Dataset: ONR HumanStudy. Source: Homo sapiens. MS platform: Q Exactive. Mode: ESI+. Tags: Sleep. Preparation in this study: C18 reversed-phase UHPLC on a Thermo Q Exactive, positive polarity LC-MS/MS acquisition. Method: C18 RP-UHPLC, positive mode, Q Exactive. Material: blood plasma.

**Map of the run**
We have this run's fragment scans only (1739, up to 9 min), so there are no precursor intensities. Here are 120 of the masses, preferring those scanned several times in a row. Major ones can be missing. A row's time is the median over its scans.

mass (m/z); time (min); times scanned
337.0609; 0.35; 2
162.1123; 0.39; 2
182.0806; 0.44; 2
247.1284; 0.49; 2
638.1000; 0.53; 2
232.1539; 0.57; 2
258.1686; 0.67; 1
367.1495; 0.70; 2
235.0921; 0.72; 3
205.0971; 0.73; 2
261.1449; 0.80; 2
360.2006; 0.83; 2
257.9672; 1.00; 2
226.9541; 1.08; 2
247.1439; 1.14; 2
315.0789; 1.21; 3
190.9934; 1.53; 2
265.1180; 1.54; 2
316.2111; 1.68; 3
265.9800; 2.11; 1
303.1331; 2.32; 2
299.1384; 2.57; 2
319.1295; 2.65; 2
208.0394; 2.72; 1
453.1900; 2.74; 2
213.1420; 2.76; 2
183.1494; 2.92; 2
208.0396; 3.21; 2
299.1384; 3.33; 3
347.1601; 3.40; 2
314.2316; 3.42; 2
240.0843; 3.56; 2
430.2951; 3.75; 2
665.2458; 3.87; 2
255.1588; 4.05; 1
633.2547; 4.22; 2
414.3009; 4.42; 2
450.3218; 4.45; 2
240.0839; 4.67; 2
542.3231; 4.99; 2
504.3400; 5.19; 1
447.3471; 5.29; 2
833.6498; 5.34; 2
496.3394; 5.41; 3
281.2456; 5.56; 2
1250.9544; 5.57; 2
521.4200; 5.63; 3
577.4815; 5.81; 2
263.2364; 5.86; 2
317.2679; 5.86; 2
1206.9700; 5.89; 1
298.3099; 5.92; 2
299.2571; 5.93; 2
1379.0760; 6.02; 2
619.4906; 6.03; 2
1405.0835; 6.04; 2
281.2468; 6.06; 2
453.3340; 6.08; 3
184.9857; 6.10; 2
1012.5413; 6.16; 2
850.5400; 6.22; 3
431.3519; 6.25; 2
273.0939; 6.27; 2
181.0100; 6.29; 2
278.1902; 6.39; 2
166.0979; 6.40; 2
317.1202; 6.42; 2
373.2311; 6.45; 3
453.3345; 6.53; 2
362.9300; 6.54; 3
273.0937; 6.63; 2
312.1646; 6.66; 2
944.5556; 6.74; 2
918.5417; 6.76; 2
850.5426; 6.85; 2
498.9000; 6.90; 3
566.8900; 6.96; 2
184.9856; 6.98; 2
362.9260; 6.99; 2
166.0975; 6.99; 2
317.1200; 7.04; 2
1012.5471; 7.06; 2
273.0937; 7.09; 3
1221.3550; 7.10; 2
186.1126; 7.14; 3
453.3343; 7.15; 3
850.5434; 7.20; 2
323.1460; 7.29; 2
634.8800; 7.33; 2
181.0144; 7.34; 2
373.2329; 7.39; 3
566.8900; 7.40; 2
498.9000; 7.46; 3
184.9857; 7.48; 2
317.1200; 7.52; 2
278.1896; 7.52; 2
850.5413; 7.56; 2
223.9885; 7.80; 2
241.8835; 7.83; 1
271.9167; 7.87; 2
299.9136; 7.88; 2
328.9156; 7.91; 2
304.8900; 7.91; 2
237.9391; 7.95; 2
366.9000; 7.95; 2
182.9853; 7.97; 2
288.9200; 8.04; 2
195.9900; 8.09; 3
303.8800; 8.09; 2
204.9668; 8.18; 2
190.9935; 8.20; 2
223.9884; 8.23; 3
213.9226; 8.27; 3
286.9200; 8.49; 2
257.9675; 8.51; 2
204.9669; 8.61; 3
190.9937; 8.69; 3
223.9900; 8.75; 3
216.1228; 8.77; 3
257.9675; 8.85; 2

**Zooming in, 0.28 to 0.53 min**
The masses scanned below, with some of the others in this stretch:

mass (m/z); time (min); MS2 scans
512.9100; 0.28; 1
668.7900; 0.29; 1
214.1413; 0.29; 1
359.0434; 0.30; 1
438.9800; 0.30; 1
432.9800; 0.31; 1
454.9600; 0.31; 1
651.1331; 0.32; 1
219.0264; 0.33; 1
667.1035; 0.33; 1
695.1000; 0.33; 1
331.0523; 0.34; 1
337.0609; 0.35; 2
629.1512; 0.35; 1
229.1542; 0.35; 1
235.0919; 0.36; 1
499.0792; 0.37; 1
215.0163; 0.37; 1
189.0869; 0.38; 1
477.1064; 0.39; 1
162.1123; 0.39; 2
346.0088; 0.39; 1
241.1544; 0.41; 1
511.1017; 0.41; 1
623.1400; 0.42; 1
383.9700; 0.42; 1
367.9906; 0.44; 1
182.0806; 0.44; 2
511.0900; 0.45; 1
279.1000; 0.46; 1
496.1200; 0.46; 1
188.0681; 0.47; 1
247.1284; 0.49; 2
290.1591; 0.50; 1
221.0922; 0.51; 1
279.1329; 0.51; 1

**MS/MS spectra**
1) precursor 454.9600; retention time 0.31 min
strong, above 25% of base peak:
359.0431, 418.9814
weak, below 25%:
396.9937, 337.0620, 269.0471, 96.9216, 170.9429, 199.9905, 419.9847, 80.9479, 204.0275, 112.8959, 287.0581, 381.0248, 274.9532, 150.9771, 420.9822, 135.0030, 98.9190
Reads as inorganic or metal-containing ion. A better scan would help confirm this. (p = 0.55)

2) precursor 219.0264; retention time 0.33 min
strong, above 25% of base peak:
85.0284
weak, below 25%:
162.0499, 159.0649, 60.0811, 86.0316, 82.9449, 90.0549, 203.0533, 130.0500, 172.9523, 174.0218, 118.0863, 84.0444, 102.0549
Small ions: 90.0549 C3H8NO2+, 85.0284 C4H5O2+. Possible markers: 85.0284 (the acylcarnitine marker). No confident formula. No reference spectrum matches.

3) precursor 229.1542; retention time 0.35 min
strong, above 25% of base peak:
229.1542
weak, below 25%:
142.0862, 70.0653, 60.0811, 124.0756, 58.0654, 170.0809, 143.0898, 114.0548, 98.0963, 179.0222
[M]+ of C11H21N2O3, probably Tmap, CC(C(=O)N1CCCC1C(=O)[O-])[N+](C)(C)C. (p = 0.71).
Peak formulas, by exact mass:
  58.0654: C3H8N+ (C8H13NO3 lost)
  60.0811: C3H10N+ protonated trimethylamine
  70.0653: C4H8N+ pyrrolinium (proline/pyrrolidine immonium)
  98.0963: C6H12N+ (C5H9NO3 lost)
  114.0548: C5H8NO2+ (C6H13NO lost)
  124.0756: C7H10NO+ (C4H11NO2 lost)
  142.0862: C7H12NO2+ (C4H9NO lost)
  170.0809: C8H12NO3+ (C3H9N lost)
  229.1542: C11H21N2O3+ (precursor)
Possible structures for C11H20N2O3 [M]+ (probability):
  0.71 Tmap, CC(C(=O)N1CCCC1C(=O)[O-])[N+](C)(C)C
  0.29 something else

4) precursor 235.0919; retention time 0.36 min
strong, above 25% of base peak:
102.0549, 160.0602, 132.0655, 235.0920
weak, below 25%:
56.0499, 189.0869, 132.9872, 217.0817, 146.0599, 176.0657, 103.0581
[M+H]+ of C8H14N2O6, probably Ethylenediaminetriacetic acid, O=C(O)CNCCN(CC(=O)O)CC(=O)O. (p = 0.70).
Peak formulas, by exact mass:
  56.0499: C3H6N+ (C5H9NO6 lost)
  102.0549: C4H8NO2+ (*CCNCC(=O)O)
  132.0655: C5H10NO3+ (C3H5NO3 lost)
  132.9872: C2HN2O5+ (C6H14O lost)
  160.0602: C6H10NO4+ (*CCN(CC(=O)O)CC(=O)O)
  189.0869: C7H13N2O4+ (CH2O2 lost)
  217.0817: C8H13N2O5+ (H2O lost)
  235.0920: C8H15N2O6+ (precursor)
Possible structures for C8H14N2O6 [M+H]+ (probability):
  0.70 Ethylenediaminetriacetic acid, O=C(O)CNCCN(CC(=O)O)CC(=O)O
  0.30 something else

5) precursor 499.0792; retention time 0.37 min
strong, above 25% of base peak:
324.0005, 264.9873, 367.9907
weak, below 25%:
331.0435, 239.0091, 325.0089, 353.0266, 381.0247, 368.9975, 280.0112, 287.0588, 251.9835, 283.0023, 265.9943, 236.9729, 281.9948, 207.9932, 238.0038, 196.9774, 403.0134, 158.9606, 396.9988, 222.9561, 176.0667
Likely iron adduct ion: FeC16H29NO11S+. (p = 0.56)

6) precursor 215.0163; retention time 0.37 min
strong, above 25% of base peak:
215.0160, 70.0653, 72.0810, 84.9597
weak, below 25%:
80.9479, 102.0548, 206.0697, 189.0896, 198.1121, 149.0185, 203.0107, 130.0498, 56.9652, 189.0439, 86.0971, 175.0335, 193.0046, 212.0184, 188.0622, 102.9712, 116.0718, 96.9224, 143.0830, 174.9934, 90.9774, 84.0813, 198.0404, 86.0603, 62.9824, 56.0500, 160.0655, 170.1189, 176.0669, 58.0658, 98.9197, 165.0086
No confident formula. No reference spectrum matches.

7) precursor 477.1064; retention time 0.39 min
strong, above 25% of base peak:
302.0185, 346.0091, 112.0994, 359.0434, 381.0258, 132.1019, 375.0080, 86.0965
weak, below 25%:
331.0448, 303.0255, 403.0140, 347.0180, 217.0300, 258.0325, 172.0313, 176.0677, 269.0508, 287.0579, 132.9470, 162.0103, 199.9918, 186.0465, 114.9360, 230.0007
Likely iron adduct ion: FeC15H32NO10Cl+. (p = 0.51)

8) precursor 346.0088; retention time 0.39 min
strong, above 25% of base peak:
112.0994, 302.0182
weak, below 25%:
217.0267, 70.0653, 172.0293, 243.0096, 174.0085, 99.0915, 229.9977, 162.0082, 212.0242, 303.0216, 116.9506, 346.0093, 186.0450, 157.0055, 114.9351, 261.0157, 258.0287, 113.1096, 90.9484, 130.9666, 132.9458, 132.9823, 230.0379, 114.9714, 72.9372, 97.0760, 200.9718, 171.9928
Mass differences fit CO2 to 302.0182. Small ions: 99.0915 C5H11N2+, 70.0653 C4H8N+. Possible markers: 70.0653 (proline immonium). No confident formula. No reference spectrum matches.

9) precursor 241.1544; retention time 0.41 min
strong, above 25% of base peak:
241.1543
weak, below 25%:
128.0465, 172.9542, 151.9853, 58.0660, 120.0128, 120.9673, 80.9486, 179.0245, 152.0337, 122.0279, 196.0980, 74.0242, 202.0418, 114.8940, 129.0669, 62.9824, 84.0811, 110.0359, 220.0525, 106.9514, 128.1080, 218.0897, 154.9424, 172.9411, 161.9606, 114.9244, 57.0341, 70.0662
Ion formula probably C12H21N2O3+. A better scan would help confirm this.

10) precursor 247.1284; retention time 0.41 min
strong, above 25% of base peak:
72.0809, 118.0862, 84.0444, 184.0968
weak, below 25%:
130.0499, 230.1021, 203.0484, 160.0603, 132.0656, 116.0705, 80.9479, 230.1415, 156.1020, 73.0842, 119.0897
[M+H]+ of C10H18N2O5; best candidate, uncertain: gamma-glutamylvaline, CC(C)C(NC(=O)CCC(N)C(=O)O)C(=O)O. (p = 0.69). Likely class: Carboxylic acids and derivatives.
Peak formulas, by exact mass:
  72.0809: C4H10N+ (C6H9NO5 lost)
  84.0444: C4H6NO+ (C6H13NO4 lost)
  116.0705: C5H10NO2+ (C5H9NO3 lost)
  118.0862: C5H12NO2+ (C5H7NO3 lost)
  130.0499: C5H8NO3+ (C5H11NO2 lost)
  132.0656: C5H10NO3+ (C5H9NO2 lost)
  156.1020: C8H14NO2+ (C2H5NO3 lost)
  160.0603: C6H10NO4+ (C4H9NO lost)
  184.0968: C9H14NO3+ (CH5NO2 lost)
  230.1021: C10H16NO5+ (NH3 lost)
Possible structures for C10H18N2O5 [M+H]+ (probability):
  0.69 gamma-glutamylvaline, CC(C)C(NC(=O)CCC(N)C(=O)O)C(=O)O
  0.04 2-amino-5-[[(1S)-1-carboxybutyl]amino]-5-oxopentanoic acid, CCCC(NC(=O)CCC(N)C(=O)O)C(=O)O
  0.27 something else

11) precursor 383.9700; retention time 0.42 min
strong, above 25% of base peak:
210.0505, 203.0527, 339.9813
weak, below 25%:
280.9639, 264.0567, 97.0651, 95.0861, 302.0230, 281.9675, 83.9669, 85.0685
Mass differences fit CO2 to 339.9813. Small ions: 97.0651 C6H9O+, 95.0861 C7H11+. No confident formula. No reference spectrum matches.

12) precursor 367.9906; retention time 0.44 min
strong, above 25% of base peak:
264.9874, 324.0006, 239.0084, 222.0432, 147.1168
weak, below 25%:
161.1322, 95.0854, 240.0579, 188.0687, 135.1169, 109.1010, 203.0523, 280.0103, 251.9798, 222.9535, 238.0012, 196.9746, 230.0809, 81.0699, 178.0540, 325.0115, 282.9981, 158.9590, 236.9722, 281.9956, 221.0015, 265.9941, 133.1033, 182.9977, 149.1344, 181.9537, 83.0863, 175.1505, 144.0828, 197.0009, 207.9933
Reads as metal adduct ion. A better scan would help confirm this. (p = 0.76)

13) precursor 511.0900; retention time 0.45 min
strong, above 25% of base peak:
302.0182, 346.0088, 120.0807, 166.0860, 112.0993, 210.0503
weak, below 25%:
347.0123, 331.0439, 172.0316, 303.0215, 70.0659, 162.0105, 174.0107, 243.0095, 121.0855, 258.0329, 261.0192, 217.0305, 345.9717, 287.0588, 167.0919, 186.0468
Small ions: 120.0807 C8H10N+, 70.0659 C4H8N+. Possible markers: 120.0807 (phenylalanine immonium). No confident formula. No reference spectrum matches.

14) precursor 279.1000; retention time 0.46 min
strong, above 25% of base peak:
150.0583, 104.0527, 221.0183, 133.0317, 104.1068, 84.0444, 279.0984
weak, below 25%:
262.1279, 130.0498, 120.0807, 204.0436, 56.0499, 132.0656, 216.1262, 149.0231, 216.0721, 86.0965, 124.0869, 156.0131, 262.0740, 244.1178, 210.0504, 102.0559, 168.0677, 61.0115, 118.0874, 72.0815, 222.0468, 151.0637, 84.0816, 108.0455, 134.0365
[M+H]+ of C10H18N2O5S; best candidate, uncertain: gamma-Glutamylmethionine, CSCCC(NC(=O)CCC(N)C(=O)O)C(=O)O. (p = 0.65).
Peak formulas, by exact mass:
  56.0499: C3H6N+
  61.0115: C2H5S+
  72.0815: C4H10N+
  84.0444: C4H6NO+ (C6H13NO4S lost)
  84.0816: C5H10N+ (C5H9NO5S lost)
  86.0965: C5H12N+ (C5H7NO5S lost)
  102.0559: C4H8NO2+ (C6H11NO3S lost)
  104.0527: C4H10NS+ (C6H9NO5 lost)
  104.1068: C5H14NO+ (C5H5NO4S lost)
  120.0807: C8H10N+
  130.0498: C5H8NO3+ (C5H11NO2S lost)
  132.0656: C5H10NO3+ (C5H9NO2S lost)
  133.0317: C5H9O2S+ (C5H10N2O3 lost)
  149.0231: C8H5O3+
  150.0583: C5H12NO2S+ (C5H7NO3 lost)
  262.0740: C10H16NO5S+ (NH3 lost)
  279.0984: C10H19N2O5S+ (precursor)
Possible structures for C10H18N2O5S [M+H]+ (probability):
  0.65 gamma-Glutamylmethionine, CSCCC(NC(=O)CCC(N)C(=O)O)C(=O)O
  0.35 something else

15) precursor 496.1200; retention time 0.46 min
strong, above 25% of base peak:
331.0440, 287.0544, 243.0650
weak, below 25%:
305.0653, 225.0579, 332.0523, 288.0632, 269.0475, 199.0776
Reads as metal adduct ion. (p = 0.54)

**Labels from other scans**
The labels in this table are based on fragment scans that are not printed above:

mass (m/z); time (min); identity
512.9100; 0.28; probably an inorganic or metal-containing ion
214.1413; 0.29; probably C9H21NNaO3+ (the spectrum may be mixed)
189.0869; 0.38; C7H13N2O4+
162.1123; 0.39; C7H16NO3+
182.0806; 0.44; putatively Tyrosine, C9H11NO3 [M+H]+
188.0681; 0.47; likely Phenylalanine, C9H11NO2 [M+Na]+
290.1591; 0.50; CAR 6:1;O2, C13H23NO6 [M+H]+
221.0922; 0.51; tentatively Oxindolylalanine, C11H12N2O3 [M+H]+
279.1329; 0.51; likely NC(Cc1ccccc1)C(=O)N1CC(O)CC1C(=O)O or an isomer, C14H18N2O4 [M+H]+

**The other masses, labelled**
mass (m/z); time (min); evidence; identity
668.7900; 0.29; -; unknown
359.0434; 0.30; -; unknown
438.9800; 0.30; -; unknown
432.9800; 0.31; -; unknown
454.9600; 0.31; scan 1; probably an inorganic or metal-containing ion
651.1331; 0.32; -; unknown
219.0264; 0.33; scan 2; unknown
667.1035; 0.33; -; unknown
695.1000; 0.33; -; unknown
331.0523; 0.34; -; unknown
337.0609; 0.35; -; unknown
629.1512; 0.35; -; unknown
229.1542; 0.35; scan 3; likely Tmap, C11H21N2O3 [M]+
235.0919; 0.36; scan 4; likely Ethylenediaminetriacetic acid, C8H14N2O6 [M+H]+
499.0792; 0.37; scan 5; probably an iron adduct ion
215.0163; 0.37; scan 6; unknown
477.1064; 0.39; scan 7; probably an iron adduct ion
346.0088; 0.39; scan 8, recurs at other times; unknown (perhaps background, or a peak's tail)
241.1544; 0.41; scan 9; tentatively C12H21N2O3+
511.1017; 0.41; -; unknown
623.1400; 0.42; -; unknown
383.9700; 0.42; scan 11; unknown
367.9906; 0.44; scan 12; probably a metal adduct ion
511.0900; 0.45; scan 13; unknown
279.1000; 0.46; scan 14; tentatively gamma-Glutamylmethionine, C10H18N2O5S [M+H]+
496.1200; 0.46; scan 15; probably a metal adduct ion
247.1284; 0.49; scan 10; tentatively gamma-glutamylvaline, C10H18N2O5 [M+H]+